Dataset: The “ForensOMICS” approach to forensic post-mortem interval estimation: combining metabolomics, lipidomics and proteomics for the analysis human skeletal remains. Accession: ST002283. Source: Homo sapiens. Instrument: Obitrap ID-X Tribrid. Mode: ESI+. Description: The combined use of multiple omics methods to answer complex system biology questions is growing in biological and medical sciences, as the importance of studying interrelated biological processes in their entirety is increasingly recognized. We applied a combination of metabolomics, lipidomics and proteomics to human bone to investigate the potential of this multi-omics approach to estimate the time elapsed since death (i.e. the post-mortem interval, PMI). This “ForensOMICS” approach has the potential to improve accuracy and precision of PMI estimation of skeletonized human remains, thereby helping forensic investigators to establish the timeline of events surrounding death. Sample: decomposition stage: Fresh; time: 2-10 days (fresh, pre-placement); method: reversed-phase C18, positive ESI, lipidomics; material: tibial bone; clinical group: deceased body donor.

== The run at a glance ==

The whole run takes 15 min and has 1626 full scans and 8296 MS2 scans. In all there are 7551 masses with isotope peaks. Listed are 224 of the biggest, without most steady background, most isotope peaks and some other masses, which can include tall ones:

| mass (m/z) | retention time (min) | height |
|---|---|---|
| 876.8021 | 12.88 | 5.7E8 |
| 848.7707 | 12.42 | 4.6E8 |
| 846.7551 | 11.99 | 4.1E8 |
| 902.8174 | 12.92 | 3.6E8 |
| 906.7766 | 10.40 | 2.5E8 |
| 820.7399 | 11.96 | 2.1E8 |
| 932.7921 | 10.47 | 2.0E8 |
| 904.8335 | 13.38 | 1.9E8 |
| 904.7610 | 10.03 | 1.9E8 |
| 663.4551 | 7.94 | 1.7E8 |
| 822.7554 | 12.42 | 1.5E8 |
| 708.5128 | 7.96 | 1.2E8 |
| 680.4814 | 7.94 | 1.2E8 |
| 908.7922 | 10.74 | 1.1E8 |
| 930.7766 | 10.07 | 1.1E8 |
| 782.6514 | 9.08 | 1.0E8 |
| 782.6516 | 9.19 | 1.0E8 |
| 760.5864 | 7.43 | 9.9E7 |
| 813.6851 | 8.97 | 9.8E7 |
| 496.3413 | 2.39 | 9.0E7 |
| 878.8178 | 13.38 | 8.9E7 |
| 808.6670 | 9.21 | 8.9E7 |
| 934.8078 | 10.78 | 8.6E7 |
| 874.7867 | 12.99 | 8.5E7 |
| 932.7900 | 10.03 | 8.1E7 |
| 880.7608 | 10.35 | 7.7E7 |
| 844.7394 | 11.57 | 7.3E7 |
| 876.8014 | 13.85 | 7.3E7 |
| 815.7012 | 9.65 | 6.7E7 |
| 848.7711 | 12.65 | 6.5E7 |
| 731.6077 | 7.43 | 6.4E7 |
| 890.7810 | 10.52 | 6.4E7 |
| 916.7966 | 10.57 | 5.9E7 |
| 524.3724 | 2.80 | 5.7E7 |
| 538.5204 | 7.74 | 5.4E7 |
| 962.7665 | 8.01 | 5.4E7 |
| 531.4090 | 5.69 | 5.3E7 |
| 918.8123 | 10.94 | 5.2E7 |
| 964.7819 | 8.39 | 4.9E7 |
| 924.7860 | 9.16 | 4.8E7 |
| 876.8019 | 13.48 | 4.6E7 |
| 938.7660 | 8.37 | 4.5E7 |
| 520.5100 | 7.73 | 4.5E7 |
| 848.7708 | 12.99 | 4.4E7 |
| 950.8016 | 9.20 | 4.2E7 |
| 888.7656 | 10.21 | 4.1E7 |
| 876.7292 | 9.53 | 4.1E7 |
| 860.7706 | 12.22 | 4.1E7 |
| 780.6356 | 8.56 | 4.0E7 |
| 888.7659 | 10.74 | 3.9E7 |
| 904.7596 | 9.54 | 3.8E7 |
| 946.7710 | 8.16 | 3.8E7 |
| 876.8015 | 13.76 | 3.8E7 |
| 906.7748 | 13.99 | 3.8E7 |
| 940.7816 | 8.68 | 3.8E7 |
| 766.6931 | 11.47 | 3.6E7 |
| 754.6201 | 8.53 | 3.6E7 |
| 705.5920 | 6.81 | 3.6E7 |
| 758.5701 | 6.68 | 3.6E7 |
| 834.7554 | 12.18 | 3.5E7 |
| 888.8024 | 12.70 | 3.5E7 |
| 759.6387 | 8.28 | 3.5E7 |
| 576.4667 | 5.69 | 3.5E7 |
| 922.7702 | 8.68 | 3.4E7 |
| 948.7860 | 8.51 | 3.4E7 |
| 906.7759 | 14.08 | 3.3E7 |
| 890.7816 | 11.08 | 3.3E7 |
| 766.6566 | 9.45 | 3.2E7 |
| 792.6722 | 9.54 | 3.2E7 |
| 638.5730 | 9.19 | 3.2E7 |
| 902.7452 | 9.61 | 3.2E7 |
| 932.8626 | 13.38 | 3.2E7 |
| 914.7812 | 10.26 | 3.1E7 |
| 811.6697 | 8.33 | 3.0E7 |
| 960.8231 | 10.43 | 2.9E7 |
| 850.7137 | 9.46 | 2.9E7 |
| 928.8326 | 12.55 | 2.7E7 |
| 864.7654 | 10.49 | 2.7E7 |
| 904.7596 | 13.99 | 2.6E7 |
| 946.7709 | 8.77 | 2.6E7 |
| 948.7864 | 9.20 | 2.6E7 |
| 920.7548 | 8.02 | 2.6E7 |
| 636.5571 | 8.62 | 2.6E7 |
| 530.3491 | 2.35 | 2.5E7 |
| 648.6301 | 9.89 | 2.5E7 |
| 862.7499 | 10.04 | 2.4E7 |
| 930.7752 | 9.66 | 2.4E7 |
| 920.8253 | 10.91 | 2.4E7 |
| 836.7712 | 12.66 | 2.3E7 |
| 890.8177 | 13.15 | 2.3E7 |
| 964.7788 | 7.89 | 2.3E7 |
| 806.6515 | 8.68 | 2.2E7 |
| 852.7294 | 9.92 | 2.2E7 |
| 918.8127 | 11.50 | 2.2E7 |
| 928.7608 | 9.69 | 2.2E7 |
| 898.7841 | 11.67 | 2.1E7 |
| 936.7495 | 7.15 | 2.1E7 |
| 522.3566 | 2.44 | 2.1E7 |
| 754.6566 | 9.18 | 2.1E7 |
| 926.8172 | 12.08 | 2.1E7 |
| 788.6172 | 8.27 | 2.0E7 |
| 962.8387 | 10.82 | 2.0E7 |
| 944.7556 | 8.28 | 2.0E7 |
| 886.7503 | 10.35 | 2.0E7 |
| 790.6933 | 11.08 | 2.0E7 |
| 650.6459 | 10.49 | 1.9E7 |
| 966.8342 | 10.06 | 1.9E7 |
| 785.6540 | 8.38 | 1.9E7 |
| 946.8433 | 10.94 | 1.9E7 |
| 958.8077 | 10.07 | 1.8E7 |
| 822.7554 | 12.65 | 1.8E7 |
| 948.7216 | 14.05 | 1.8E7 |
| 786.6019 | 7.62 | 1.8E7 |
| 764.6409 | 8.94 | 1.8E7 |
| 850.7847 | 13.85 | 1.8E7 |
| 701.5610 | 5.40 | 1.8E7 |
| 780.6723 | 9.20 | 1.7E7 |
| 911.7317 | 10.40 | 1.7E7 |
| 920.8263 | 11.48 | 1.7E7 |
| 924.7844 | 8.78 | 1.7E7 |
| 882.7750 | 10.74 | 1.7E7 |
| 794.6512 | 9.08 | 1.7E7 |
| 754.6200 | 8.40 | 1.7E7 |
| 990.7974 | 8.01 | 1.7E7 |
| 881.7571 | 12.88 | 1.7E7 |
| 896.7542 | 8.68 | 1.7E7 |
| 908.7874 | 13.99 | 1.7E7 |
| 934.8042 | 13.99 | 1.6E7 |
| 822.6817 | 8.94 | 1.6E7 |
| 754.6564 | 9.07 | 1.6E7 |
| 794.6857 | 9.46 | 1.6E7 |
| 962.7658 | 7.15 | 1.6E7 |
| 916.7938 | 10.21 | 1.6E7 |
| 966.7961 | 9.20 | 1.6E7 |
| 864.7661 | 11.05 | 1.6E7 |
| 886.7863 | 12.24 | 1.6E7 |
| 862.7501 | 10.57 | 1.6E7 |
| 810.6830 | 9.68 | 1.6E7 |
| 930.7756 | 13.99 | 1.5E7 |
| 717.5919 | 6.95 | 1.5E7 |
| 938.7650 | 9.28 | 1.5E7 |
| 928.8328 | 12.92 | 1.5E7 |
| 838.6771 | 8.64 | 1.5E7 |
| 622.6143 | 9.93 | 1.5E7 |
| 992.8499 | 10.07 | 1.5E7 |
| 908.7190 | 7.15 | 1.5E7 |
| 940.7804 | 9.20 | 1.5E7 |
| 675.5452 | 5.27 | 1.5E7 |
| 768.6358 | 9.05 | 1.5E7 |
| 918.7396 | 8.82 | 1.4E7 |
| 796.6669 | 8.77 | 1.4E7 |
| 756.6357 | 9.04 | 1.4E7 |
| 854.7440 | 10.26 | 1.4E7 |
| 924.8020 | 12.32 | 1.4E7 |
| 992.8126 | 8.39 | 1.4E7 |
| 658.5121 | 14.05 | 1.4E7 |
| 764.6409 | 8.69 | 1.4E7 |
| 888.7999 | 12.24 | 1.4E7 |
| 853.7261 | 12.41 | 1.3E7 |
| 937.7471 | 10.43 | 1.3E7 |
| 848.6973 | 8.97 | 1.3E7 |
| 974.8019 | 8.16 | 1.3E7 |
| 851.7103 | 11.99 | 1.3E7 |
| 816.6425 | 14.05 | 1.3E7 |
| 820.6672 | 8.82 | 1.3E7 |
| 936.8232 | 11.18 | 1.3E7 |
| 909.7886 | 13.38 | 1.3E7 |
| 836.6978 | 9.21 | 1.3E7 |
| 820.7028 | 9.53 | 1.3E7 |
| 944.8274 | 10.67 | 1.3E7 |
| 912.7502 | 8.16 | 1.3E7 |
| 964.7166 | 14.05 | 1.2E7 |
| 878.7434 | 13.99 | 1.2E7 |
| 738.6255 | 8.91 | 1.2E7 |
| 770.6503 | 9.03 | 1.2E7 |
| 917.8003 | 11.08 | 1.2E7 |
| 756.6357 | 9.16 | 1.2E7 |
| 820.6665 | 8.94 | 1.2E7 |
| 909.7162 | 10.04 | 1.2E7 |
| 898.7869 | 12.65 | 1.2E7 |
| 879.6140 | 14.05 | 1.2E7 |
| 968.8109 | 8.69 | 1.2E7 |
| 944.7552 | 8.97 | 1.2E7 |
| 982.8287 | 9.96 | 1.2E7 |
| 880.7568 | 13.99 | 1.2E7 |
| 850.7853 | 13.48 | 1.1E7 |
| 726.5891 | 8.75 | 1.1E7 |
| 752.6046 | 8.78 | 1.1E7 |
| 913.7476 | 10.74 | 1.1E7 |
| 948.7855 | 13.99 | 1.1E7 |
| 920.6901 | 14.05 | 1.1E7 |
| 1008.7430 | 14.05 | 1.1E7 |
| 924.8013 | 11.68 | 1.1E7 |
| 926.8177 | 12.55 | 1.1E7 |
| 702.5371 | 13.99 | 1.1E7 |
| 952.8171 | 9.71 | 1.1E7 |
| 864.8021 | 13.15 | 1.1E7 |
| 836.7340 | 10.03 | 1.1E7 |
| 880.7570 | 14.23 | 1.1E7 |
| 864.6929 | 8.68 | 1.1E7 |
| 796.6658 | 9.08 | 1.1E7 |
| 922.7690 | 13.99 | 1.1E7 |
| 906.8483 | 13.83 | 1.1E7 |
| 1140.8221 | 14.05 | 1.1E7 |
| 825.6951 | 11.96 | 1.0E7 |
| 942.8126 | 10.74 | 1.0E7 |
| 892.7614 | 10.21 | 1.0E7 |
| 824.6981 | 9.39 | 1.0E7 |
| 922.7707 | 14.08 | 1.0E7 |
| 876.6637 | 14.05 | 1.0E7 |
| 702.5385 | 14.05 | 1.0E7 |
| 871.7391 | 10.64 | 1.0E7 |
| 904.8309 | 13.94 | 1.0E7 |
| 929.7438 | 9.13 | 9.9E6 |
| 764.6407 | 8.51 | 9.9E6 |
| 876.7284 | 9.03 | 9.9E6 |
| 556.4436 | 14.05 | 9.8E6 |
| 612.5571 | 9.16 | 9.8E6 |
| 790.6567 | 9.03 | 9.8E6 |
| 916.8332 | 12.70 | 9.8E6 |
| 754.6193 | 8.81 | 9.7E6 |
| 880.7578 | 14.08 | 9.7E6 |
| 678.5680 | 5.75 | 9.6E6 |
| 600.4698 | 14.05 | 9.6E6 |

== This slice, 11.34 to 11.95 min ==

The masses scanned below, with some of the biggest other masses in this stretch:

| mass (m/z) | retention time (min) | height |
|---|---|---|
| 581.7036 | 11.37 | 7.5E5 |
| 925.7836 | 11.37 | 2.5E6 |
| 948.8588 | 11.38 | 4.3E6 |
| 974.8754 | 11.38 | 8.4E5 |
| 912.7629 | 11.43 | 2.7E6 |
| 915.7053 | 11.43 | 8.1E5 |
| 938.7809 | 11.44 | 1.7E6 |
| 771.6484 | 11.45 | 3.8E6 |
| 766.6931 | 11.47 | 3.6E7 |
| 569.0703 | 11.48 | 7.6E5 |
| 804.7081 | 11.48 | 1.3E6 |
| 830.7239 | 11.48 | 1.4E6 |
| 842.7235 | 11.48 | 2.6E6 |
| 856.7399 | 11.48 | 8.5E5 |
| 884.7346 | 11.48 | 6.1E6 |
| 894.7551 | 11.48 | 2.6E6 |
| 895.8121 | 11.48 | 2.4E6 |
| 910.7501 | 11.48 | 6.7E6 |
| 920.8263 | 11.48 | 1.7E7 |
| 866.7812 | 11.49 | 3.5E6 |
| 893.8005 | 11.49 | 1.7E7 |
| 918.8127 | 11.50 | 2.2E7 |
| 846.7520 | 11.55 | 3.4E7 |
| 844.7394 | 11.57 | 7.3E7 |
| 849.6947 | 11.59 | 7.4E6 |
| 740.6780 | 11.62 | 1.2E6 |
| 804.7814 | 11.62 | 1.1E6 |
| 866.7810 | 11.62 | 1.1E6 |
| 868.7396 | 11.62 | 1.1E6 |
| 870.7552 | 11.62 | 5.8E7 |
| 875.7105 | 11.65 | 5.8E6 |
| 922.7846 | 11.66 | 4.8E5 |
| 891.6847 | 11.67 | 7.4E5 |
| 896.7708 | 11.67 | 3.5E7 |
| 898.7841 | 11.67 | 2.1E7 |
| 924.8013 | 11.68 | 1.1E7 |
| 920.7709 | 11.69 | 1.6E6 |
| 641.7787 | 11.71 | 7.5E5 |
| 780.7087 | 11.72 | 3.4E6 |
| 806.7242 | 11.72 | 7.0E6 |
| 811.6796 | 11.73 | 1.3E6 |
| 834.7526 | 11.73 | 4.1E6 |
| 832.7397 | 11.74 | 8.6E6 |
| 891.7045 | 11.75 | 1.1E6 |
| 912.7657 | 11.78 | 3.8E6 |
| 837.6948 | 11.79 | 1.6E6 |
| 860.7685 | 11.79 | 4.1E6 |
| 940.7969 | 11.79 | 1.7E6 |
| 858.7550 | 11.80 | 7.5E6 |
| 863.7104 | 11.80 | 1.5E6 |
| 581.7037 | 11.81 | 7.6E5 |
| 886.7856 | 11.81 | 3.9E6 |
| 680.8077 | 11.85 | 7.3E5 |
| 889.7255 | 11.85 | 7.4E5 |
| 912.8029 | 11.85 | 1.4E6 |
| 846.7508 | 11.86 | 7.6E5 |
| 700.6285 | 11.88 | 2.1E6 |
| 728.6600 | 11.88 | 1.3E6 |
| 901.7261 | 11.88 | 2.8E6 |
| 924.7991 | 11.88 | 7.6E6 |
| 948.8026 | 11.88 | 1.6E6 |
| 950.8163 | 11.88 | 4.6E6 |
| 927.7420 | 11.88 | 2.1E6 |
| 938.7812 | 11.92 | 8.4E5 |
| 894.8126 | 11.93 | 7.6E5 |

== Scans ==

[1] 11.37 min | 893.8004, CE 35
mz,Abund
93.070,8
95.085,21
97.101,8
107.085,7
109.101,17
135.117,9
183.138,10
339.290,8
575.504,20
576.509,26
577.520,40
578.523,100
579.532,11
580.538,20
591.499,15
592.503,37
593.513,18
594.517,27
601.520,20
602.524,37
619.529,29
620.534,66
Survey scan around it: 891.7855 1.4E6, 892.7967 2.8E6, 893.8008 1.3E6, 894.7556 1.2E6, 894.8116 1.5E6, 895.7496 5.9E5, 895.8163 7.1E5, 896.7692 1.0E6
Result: The ion is C55H106NO7+. The selected precursor is its M+1 isotope peak.

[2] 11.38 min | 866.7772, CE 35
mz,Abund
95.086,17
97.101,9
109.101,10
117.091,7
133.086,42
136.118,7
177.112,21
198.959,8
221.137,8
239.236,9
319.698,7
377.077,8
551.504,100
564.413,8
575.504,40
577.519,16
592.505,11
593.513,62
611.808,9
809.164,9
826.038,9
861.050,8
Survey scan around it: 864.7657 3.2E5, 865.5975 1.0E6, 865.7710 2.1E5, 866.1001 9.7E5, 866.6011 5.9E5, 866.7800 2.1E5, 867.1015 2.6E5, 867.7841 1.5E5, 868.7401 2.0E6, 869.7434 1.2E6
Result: Ion C53H104NO7+, likely [M+NH4]+ of C53H100O7; structure open. Estimated probability 0.90. Likely class: Glycerolipids. The spectrum may be mixed.
Assigned peaks: 95.086 C7H11+; 97.101 C7H13+; 109.101 C8H13+; 117.091 C6H13O2+; 239.236 C16H31O+; 551.504 C35H67O4+; 577.519 C37H69O4+; 592.505 C37H68O5+•; 593.513 C37H69O5+

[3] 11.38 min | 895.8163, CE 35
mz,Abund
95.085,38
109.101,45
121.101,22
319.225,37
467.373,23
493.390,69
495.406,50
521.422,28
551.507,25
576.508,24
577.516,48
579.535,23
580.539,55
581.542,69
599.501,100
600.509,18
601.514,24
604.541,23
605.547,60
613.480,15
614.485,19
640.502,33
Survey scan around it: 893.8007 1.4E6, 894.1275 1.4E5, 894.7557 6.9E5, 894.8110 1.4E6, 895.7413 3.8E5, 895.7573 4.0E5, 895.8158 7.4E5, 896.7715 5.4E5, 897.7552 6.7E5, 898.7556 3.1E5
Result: Low-mass fragments fit 109.101 C8H13+, 95.085 C7H11+. No formula scored well. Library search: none. The spectrum may be mixed.

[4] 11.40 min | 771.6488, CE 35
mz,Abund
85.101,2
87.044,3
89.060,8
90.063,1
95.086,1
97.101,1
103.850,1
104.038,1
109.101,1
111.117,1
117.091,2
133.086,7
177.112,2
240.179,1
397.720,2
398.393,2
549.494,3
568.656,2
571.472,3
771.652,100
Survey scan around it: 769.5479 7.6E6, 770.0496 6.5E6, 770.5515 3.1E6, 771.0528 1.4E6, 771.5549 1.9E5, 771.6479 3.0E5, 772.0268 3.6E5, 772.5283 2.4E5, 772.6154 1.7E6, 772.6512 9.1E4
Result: Ion C47H88NaO6+, likely [M+Na]+ of C47H88O6; structure open. Estimated probability 0.84. Likely class: Glycerolipids. This scan alone may not settle the call. The spectrum may be mixed.
Assigned peaks: 85.101 C6H13+; 87.044 C4H7O2+; 95.086 C7H11+; 97.101 C7H13+; 109.101 C8H13+; 111.117 C8H15+; 117.091 C6H13O2+; 571.472 C35H64NaO4+; 771.652 C47H88NaO6+ precursor

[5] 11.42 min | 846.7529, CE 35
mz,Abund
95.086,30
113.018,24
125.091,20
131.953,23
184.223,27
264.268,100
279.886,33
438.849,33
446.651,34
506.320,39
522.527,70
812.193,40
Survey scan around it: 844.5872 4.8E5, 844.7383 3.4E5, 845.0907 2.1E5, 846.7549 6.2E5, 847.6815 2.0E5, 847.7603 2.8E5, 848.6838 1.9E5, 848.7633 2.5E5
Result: Best ion formula, uncertain: C53H100NO6+. This scan alone may not settle the call. Some main peaks are unassigned, so the spectrum may be mixed.

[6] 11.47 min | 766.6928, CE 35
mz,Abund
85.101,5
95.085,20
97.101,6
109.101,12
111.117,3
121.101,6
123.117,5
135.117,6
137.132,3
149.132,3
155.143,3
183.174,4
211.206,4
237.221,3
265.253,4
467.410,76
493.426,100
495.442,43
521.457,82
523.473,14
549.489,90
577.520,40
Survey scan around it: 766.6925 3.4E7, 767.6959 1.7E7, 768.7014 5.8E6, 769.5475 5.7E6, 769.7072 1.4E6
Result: Comes out with scan 4, and the two masses fit one molecule, C47H88O6, as [M+Na]+ there and [M+NH4]+ here. triacylglycerol; TG 44:1; C47H88O6; [M+NH4]+. Sum composition; the individual chains are not resolved.
Assigned peaks: 85.101 C6H13+; 95.085 C7H11+; 97.101 C7H13+; 109.101 C8H13+; 123.117 C9H15+; 183.174 C12H23O+; 467.410 C29H55O4+; 493.426 C31H57O4+; 495.442 C31H59O4+; 521.457 C33H61O4+; 523.473 C33H63O4+; 549.489 C35H65O4+; 577.520 C37H69O4+

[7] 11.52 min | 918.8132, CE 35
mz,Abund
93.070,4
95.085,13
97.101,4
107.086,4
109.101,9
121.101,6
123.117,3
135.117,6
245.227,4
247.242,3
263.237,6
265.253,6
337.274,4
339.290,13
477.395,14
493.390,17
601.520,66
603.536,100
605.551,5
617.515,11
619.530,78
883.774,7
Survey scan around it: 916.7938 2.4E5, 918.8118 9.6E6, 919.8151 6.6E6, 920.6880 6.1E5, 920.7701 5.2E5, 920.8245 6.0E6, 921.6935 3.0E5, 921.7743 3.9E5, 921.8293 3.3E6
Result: C57H104O7, [M+NH4]+: TG 54:3;O or an isomer (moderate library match). Class: triacylglycerol.
Assigned peaks: 245.227 C18H29+; 263.237 C18H31O+; 337.274 C21H37O3+; 339.290 C21H39O3+; 477.395 C30H53O4+; 493.390 C30H53O5+; 601.520 C39H69O4+; 603.536 C39H71O4+; 617.515 C39H69O5+; 619.530 C39H71O5+

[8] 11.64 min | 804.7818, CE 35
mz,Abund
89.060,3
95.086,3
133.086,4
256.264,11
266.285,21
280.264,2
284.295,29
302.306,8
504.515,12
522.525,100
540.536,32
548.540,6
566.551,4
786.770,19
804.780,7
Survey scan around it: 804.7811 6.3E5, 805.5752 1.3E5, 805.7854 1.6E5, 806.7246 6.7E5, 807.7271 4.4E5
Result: Ion C52H102NO4+, likely [M+H]+ of C52H101NO4; structure open. Estimated probability 0.71. Likely class: Sphingolipids.
Assigned peaks: 256.264 C16H34NO+; 266.285 C18H36N+; 284.295 C18H38NO+; 302.306 C18H40NO2+; 504.515 C34H66NO+; 522.525 C34H68NO2+; 540.536 C34H70NO3+; 548.540 C36H70NO2+; 566.551 C36H72NO3+; 786.770 C52H100NO3+ loss of H2O; 804.780 C52H102NO4+ precursor

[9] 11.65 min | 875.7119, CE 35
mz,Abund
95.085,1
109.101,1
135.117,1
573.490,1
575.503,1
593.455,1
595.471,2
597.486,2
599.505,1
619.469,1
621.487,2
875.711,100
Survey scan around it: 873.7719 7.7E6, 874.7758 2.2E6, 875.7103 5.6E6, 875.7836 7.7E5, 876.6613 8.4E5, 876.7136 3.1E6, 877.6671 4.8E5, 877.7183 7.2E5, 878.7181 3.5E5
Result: Best ion formula, uncertain: C55H96NaO6+.
Assigned peaks: 95.085 C7H11+; 109.101 C8H13+; 573.490 C37H65O4+; 599.505 C39H67O4+; 619.469 C39H64NaO4+; 875.711 C55H96NaO6+ precursor

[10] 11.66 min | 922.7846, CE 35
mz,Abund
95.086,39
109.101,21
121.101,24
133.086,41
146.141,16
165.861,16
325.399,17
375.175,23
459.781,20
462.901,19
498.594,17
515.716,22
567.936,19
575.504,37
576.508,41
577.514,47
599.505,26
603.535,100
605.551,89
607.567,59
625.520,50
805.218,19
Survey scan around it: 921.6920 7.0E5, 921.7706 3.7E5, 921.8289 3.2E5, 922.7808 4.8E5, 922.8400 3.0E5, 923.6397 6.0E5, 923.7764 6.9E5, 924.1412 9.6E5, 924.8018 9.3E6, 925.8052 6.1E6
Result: Ion C59H104NO6+, likely [M+NH4]+ of C59H100O6; structure open. Estimated probability 0.90. Likely class: Glycerolipids.
Assigned peaks: 95.086 C7H11+; 109.101 C8H13+; 575.504 C37H67O4+; 599.505 C39H67O4+; 603.535 C39H71O4+; 605.551 C39H73O4+; 607.567 C39H75O4+; 625.520 C41H69O4+

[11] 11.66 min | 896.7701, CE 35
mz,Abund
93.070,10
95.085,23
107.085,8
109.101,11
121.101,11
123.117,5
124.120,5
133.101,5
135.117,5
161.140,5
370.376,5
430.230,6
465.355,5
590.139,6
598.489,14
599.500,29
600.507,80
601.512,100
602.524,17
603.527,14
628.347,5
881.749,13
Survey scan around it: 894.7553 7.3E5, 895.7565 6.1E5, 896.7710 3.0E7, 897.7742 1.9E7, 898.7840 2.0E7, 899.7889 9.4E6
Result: triacylglycerol; TG 54:6; C57H98O6; [M+NH4]+.
Assigned peaks: 93.070 C7H9+; 95.085 C7H11+; 107.085 C8H11+; 109.101 C8H13+; 123.117 C9H15+; 602.524 C39H70O4+•; 881.749 C56H99NO6+•

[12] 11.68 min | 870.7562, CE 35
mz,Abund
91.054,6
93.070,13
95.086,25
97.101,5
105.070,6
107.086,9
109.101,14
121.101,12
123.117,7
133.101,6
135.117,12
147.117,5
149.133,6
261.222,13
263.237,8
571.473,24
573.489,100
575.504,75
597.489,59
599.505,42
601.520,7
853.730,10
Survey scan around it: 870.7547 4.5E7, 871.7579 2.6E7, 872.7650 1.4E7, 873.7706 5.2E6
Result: Appears at about the same time as scan 9, and together they fit one molecule, C55H96O6, as [M+Na]+ there and [M+NH4]+ here. Lipid: TG 52:5 (C55H96O6, [M+NH4]+). Only the total of carbons and double bonds is known.
Assigned peaks: 91.054 C7H7+; 93.070 C7H9+; 95.086 C7H11+; 97.101 C7H13+; 105.070 C8H9+; 107.086 C8H11+; 109.101 C8H13+; 123.117 C9H15+; 147.117 C11H15+; 149.133 C11H17+; 261.222 C18H29O+; 263.237 C18H31O+; 571.473 C37H63O4+; 573.489 C37H65O4+; 575.504 C37H67O4+; 597.489 C39H65O4+; 599.505 C39H67O4+; 601.520 C39H69O4+; 853.730 C55H97O6+ loss of NH3

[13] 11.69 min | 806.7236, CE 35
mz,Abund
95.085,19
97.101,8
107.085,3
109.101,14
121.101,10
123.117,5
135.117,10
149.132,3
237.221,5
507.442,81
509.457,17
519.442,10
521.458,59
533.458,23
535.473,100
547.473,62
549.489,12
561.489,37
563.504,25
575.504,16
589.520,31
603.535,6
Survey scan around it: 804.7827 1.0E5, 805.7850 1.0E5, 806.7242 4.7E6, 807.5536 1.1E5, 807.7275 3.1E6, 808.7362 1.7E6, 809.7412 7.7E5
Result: [M+NH4]+ of TG 47:2, C50H92O6 (rule-based lipid annotation). Only the total of carbons and double bonds is known.
Assigned peaks: 95.085 C7H11+; 97.101 C7H13+; 109.101 C8H13+; 123.117 C9H15+; 237.221 C16H29O+; 507.442 C32H59O4+; 509.457 C32H61O4+; 519.442 C33H59O4+; 521.458 C33H61O4+; 533.458 C34H61O4+; 535.473 C34H63O4+; 547.473 C35H63O4+; 549.489 C35H65O4+; 561.489 C36H65O4+; 563.504 C36H67O4+; 575.504 C37H67O4+; 589.520 C38H69O4+; 603.535 C39H71O4+

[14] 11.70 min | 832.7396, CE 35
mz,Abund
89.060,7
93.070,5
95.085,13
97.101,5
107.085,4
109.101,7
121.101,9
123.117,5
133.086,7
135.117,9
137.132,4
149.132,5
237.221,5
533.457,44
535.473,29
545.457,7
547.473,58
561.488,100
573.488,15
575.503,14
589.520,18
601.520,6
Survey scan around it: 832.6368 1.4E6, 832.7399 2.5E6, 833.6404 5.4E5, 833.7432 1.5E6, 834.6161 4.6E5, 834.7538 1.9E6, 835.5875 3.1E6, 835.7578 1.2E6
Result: Level 3: TG 49:3 | C52H94O6 | [M+NH4]+.
Assigned peaks: 93.070 C7H9+; 95.085 C7H11+; 97.101 C7H13+; 107.085 C8H11+; 109.101 C8H13+; 123.117 C9H15+; 149.132 C11H17+; 237.221 C16H29O+; 533.457 C34H61O4+; 535.473 C34H63O4+; 545.457 C35H61O4+; 547.473 C35H63O4+; 561.488 C36H65O4+; 573.488 C37H65O4+; 575.503 C37H67O4+; 589.520 C38H69O4+; 601.520 C39H69O4+

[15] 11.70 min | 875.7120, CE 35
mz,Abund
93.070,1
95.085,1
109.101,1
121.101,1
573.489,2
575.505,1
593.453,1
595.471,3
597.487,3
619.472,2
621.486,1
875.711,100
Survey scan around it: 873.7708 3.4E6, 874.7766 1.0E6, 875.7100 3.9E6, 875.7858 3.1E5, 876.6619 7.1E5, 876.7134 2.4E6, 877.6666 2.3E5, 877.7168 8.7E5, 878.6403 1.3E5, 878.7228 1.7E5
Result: Comes out with scan 12, and the two masses fit one molecule, C55H96O6, as [M+NH4]+ there and [M+Na]+ here. That would make the ion C55H96NaO6+.
Assigned peaks: 93.070 C7H9+; 95.085 C7H11+; 109.101 C8H13+; 573.489 C37H65O4+; 575.505 C37H67O4+; 593.453 C37H62NaO4+; 619.472 C39H64NaO4+; 875.711 C55H96NaO6+ precursor

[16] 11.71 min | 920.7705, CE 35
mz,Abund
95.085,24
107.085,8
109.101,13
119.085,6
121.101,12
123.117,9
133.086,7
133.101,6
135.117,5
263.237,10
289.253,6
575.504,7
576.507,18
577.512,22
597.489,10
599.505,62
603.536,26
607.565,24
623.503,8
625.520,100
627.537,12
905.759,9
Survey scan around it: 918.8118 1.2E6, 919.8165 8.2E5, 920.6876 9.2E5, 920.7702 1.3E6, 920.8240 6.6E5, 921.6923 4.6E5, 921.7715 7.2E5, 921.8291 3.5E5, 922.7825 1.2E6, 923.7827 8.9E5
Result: Best ion formula, uncertain: C59H102NO6+.
Assigned peaks: 95.085 C7H11+; 107.085 C8H11+; 109.101 C8H13+; 119.085 C9H11+; 123.117 C9H15+; 263.237 C18H31O+; 289.253 C20H33O+; 575.504 C37H67O4+; 597.489 C39H65O4+; 599.505 C39H67O4+; 603.536 C39H71O4+; 607.565 C39H75O4+; 623.503 C41H67O4+; 625.520 C41H69O4+; 627.537 C41H71O4+

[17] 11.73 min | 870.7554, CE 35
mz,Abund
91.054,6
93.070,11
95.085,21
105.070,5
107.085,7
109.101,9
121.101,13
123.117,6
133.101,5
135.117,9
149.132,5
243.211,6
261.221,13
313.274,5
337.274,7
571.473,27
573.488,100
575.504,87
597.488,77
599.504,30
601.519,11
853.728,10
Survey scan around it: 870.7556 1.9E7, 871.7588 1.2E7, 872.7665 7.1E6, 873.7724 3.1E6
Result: Comes out with scan 9, and together they fit one molecule, C55H96O6, as [M+Na]+ there and [M+NH4]+ here. triacylglycerol; TG 52:5; C55H96O6; [M+NH4]+. Sum composition; the individual chains are not resolved.
Assigned peaks: 91.054 C7H7+; 93.070 C7H9+; 95.085 C7H11+; 105.070 C8H9+; 107.085 C8H11+; 109.101 C8H13+; 123.117 C9H15+; 149.132 C11H17+; 243.211 C18H27+; 261.221 C18H29O+; 313.274 C19H37O3+; 337.274 C21H37O3+; 571.473 C37H63O4+; 573.488 C37H65O4+; 575.504 C37H67O4+; 597.488 C39H65O4+; 599.504 C39H67O4+; 601.519 C39H69O4+; 853.728 C55H97O6+ loss of NH3

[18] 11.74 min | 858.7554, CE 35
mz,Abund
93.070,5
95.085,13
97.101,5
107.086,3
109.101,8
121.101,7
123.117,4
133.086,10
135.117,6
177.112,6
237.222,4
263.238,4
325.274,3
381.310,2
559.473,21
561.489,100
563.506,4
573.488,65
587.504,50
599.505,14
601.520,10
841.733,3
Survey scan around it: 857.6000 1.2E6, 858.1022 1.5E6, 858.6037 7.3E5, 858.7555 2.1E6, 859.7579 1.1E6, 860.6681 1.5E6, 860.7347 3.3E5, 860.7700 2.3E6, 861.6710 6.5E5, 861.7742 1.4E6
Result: triacylglycerol; TG 51:4; C54H96O6; [M+NH4]+. Sum composition; the individual chains are not resolved.
Assigned peaks: 93.070 C7H9+; 95.085 C7H11+; 97.101 C7H13+; 109.101 C8H13+; 237.222 C16H29O+; 263.238 C18H31O+; 559.473 C36H63O4+; 561.489 C36H65O4+; 563.506 C36H67O4+; 573.488 C37H65O4+; 587.504 C38H67O4+; 599.505 C39H67O4+; 601.520 C39H69O4+

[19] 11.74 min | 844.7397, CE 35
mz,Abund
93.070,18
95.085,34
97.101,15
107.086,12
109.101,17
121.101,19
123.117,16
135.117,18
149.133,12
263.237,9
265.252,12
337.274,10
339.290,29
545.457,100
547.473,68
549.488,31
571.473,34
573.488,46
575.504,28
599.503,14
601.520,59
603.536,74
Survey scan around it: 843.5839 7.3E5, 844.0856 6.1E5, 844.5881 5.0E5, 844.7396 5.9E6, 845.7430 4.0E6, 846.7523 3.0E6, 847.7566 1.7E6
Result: triacylglycerol; TG 50:4; C53H94O6; [M+NH4]+. Only the total of carbons and double bonds is known.
Assigned peaks: 93.070 C7H9+; 95.085 C7H11+; 97.101 C7H13+; 107.086 C8H11+; 109.101 C8H13+; 123.117 C9H15+; 149.133 C11H17+; 263.237 C18H31O+; 265.252 C18H33O+; 337.274 C21H37O3+; 339.290 C21H39O3+; 545.457 C35H61O4+; 547.473 C35H63O4+; 549.488 C35H65O4+; 571.473 C37H63O4+; 573.488 C37H65O4+; 575.504 C37H67O4+; 599.503 C39H67O4+; 601.520 C39H69O4+; 603.536 C39H71O4+

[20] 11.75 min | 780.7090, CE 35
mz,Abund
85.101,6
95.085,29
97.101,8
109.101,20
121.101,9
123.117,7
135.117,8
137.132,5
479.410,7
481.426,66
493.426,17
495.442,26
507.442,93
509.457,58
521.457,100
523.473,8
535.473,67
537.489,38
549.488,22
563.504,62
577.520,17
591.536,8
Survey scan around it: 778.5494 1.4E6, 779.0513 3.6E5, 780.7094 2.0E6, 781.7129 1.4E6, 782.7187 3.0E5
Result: triacylglycerol; TG 45:1; C48H90O6; [M+NH4]+.
Assigned peaks: 85.101 C6H13+; 95.085 C7H11+; 97.101 C7H13+; 109.101 C8H13+; 123.117 C9H15+; 137.132 C10H17+; 479.410 C30H55O4+; 481.426 C30H57O4+; 493.426 C31H57O4+; 495.442 C31H59O4+; 507.442 C32H59O4+; 509.457 C32H61O4+; 521.457 C33H61O4+; 523.473 C33H63O4+; 535.473 C34H63O4+; 537.489 C34H65O4+; 549.488 C35H65O4+; 563.504 C36H67O4+; 577.520 C37H69O4+; 591.536 C38H71O4+

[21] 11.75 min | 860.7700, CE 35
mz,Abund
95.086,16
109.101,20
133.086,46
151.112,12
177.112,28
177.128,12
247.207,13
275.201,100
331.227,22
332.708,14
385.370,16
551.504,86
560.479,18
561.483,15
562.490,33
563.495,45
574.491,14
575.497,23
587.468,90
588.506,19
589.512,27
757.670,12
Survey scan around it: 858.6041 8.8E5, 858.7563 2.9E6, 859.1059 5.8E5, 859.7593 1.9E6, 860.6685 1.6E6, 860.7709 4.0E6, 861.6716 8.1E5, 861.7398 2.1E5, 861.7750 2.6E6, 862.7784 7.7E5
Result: Ion C54H102NO6+, likely [M+NH4]+ of C54H98O6; structure open. Estimated probability 0.92.
Assigned peaks: 95.086 C7H11+; 109.101 C8H13+; 151.112 C10H15O+; 177.128 C12H17O+; 275.201 C18H27O2+; 331.227 C21H31O3+; 385.370 C27H47N+•; 551.504 C35H67O4+; 560.479 C36H64O4+•; 757.670 C49H89O5+

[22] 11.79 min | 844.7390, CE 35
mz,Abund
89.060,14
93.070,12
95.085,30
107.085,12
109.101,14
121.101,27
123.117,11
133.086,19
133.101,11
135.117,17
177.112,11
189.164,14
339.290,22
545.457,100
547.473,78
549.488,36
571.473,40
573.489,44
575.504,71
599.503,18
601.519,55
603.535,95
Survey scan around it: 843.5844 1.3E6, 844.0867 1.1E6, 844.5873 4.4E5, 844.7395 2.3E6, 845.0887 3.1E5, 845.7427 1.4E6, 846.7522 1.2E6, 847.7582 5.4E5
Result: triacylglycerol; TG 50:4; C53H94O6; [M+NH4]+.
Assigned peaks: 93.070 C7H9+; 95.085 C7H11+; 107.085 C8H11+; 109.101 C8H13+; 123.117 C9H15+; 189.164 C14H21+; 339.290 C21H39O3+; 545.457 C35H61O4+; 547.473 C35H63O4+; 549.488 C35H65O4+; 571.473 C37H63O4+; 573.489 C37H65O4+; 575.504 C37H67O4+; 599.503 C39H67O4+; 601.519 C39H69O4+; 603.535 C39H71O4+

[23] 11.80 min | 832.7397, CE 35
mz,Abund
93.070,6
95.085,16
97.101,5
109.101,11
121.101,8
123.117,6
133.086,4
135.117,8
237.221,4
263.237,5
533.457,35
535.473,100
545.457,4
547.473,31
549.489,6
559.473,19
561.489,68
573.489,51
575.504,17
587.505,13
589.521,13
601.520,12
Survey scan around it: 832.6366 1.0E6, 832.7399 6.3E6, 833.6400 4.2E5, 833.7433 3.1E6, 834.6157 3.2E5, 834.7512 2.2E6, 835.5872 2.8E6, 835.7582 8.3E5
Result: [M+NH4]+ of TG 49:3, C52H94O6 (rule-based lipid annotation). Sum composition; the individual chains are not resolved.
Assigned peaks: 93.070 C7H9+; 95.085 C7H11+; 97.101 C7H13+; 109.101 C8H13+; 123.117 C9H15+; 237.221 C16H29O+; 263.237 C18H31O+; 533.457 C34H61O4+; 535.473 C34H63O4+; 545.457 C35H61O4+; 547.473 C35H63O4+; 549.489 C35H65O4+; 559.473 C36H63O4+; 561.489 C36H65O4+; 573.489 C37H65O4+; 575.504 C37H67O4+; 587.505 C38H67O4+; 589.521 C38H69O4+; 601.520 C39H69O4+

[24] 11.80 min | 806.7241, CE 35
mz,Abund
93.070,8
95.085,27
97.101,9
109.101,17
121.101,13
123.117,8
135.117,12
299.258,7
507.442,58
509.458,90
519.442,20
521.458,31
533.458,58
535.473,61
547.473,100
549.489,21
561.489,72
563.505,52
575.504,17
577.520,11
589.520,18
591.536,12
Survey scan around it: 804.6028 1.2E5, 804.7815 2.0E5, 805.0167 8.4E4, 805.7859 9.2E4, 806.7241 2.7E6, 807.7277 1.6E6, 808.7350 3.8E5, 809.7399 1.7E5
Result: triacylglycerol; TG 47:2; C50H92O6; [M+NH4]+. Sum composition; the individual chains are not resolved.
Assigned peaks: 93.070 C7H9+; 95.085 C7H11+; 97.101 C7H13+; 109.101 C8H13+; 123.117 C9H15+; 299.258 C18H35O3+; 507.442 C32H59O4+; 509.458 C32H61O4+; 519.442 C33H59O4+; 521.458 C33H61O4+; 533.458 C34H61O4+; 535.473 C34H63O4+; 547.473 C35H63O4+; 549.489 C35H65O4+; 561.489 C36H65O4+; 563.505 C36H67O4+; 575.504 C37H67O4+; 577.520 C37H69O4+; 589.520 C38H69O4+; 591.536 C38H71O4+

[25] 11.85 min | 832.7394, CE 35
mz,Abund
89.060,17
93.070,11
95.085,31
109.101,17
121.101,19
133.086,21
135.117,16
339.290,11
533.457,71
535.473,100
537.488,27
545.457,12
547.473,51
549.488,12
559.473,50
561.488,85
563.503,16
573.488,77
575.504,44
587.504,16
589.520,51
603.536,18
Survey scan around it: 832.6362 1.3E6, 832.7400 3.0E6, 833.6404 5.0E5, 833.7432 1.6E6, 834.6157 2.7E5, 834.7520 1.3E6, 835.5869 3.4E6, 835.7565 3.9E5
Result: [M+NH4]+ of TG 49:3, C52H94O6 (rule-based lipid annotation). Sum composition; the individual chains are not resolved.
Assigned peaks: 93.070 C7H9+; 95.085 C7H11+; 109.101 C8H13+; 339.290 C21H39O3+; 533.457 C34H61O4+; 535.473 C34H63O4+; 537.488 C34H65O4+; 545.457 C35H61O4+; 547.473 C35H63O4+; 549.488 C35H65O4+; 559.473 C36H63O4+; 561.488 C36H65O4+; 563.503 C36H67O4+; 573.488 C37H65O4+; 575.504 C37H67O4+; 587.504 C38H67O4+; 589.520 C38H69O4+; 603.536 C39H71O4+

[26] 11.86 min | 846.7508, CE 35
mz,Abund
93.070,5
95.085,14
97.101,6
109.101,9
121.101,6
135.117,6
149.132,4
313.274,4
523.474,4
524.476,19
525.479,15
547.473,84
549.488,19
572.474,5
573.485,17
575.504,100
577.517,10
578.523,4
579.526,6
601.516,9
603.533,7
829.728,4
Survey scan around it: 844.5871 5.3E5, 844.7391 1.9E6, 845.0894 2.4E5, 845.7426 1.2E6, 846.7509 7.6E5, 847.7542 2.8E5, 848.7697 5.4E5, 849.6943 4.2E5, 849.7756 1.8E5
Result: triacylglycerol; TG 50:3; C53H96O6; [M+NH4]+. Sum composition; the individual chains are not resolved.
Assigned peaks: 93.070 C7H9+; 95.085 C7H11+; 97.101 C7H13+; 109.101 C8H13+; 149.132 C11H17+; 523.474 C33H63O4+; 547.473 C35H63O4+; 549.488 C35H65O4+; 573.485 C37H65O4+; 575.504 C37H67O4+; 577.517 C37H69O4+; 603.533 C39H71O4+; 829.728 C53H97O6+ loss of NH3

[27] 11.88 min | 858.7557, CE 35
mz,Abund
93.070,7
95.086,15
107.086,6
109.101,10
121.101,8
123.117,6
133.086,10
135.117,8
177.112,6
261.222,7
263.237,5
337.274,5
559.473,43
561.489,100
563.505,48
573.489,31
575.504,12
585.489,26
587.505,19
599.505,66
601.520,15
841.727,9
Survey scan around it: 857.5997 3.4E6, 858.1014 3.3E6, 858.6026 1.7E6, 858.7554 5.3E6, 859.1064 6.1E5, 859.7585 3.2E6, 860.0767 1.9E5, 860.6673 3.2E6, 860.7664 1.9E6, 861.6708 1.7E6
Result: Level 3: TG 51:4 | C54H96O6 | [M+NH4]+. Only the total of carbons and double bonds is known.
Assigned peaks: 93.070 C7H9+; 95.086 C7H11+; 107.086 C8H11+; 109.101 C8H13+; 123.117 C9H15+; 261.222 C18H29O+; 263.237 C18H31O+; 337.274 C21H37O3+; 559.473 C36H63O4+; 561.489 C36H65O4+; 563.505 C36H67O4+; 573.489 C37H65O4+; 575.504 C37H67O4+; 585.489 C38H65O4+; 587.505 C38H67O4+; 599.505 C39H67O4+; 601.520 C39H69O4+; 841.727 C54H97O6+ loss of NH3

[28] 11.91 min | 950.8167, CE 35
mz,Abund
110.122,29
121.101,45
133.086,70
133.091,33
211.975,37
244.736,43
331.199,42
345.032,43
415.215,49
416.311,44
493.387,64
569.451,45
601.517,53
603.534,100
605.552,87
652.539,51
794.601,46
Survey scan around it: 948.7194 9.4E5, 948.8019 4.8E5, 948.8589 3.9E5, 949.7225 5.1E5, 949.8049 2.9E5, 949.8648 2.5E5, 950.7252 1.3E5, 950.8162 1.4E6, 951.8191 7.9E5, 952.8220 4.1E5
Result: The ion is C61H108NO6+. Estimated probability 0.98. Likely class: Glycerolipids.
Assigned peaks: 493.387 C30H53O5+; 601.517 C39H69O4+; 603.534 C39H71O4+; 605.552 C39H73O4+

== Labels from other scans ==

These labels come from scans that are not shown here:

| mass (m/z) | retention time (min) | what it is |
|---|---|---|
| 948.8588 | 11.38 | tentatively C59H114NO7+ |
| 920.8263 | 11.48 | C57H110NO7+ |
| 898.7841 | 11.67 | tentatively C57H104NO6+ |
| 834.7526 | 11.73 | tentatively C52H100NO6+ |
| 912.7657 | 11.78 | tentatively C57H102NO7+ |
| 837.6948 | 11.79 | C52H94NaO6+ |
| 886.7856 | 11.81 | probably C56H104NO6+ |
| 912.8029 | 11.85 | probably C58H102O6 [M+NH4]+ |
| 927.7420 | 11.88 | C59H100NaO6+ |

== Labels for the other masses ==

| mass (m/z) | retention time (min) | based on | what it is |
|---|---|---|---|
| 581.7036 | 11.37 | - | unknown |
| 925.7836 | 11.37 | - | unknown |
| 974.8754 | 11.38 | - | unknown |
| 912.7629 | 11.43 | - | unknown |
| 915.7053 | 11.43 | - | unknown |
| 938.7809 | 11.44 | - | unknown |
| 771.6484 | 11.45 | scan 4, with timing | probably [M+Na]+ of the molecule that gives 766.6931 (TG 44:1) |
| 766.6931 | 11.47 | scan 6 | TG 44:1, C47H88O6 [M+NH4]+ |
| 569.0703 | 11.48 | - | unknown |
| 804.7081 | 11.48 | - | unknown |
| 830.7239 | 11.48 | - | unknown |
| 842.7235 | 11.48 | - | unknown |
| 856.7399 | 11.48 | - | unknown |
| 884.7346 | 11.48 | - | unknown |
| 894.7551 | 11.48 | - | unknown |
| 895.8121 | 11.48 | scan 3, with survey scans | probably an isotope peak of 892.7971 |
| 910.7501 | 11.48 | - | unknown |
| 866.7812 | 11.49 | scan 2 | probably C53H100O7 [M+NH4]+ (the spectrum may be mixed) |
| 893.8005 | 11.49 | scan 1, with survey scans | probably an isotope peak of 892.7971 |
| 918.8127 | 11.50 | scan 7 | tentatively TG 54:3;O or an isomer, C57H104O7 [M+NH4]+ |
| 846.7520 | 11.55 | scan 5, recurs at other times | tentatively C53H100NO6+ (the spectrum may be mixed) (perhaps background, or a peak's tail) |
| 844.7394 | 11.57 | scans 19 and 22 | TG 50:4, C53H94O6 [M+NH4]+ |
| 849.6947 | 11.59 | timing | probably [M+Na]+ of the molecule that gives 844.7394 (TG 50:4) |
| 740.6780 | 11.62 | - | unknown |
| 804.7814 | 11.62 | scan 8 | probably C52H101NO4 [M+H]+ |
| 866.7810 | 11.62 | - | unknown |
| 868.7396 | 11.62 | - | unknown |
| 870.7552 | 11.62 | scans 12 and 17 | TG 52:5, C55H96O6 [M+NH4]+ |
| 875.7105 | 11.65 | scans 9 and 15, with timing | probably [M+Na]+ of the molecule that gives 870.7552 (TG 52:5) |
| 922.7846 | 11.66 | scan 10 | probably C59H100O6 [M+NH4]+ |
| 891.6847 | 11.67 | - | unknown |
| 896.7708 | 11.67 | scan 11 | TG 54:6, C57H98O6 [M+NH4]+ |
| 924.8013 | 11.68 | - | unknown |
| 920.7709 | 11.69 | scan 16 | tentatively C59H102NO6+ |
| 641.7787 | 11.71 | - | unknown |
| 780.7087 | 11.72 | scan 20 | TG 45:1, C48H90O6 [M+NH4]+ |
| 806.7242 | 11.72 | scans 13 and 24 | TG 47:2, C50H92O6 [M+NH4]+ |
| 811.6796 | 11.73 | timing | probably [M+Na]+ of the molecule that gives 806.7242 (TG 47:2) |
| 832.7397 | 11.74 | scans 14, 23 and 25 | TG 49:3, C52H94O6 [M+NH4]+ |
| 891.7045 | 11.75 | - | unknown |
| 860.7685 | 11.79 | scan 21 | probably C54H98O6 [M+NH4]+ |
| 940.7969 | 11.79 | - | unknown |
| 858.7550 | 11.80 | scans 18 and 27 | TG 51:4, C54H96O6 [M+NH4]+ |
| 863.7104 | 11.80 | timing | probably [M+Na]+ of the molecule that gives 858.7550 (TG 51:4) |
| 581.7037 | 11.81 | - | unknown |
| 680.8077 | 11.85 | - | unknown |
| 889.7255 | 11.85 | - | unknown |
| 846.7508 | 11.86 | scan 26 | TG 50:3, C53H96O6 [M+NH4]+ |
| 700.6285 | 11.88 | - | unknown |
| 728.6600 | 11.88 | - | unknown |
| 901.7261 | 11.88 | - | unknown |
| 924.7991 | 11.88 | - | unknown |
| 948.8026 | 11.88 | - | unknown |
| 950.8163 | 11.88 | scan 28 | C61H108NO6+ |
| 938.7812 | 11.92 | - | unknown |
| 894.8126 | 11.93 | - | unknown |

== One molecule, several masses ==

- At 11.47 min, 2 masses probably come from one molecule, TG 44:1 (C47H88O6): 766.6931 [M+NH4]+ and 771.6484 [M+Na]+.
- At 11.57 min, 2 masses probably come from one molecule, TG 50:4 (C53H94O6): 844.7394 [M+NH4]+ and 849.6947 [M+Na]+.
- At 11.62 min, 2 masses probably come from one molecule, TG 52:5 (C55H96O6): 870.7552 [M+NH4]+ and 875.7105 [M+Na]+.
- At 11.72 min, 2 masses probably come from one molecule, TG 47:2 (C50H92O6): 806.7242 [M+NH4]+ and 811.6796 [M+Na]+.
- At 11.80 min, 2 masses probably come from one molecule, TG 51:4 (C54H96O6): 858.7550 [M+NH4]+ and 863.7104 [M+Na]+.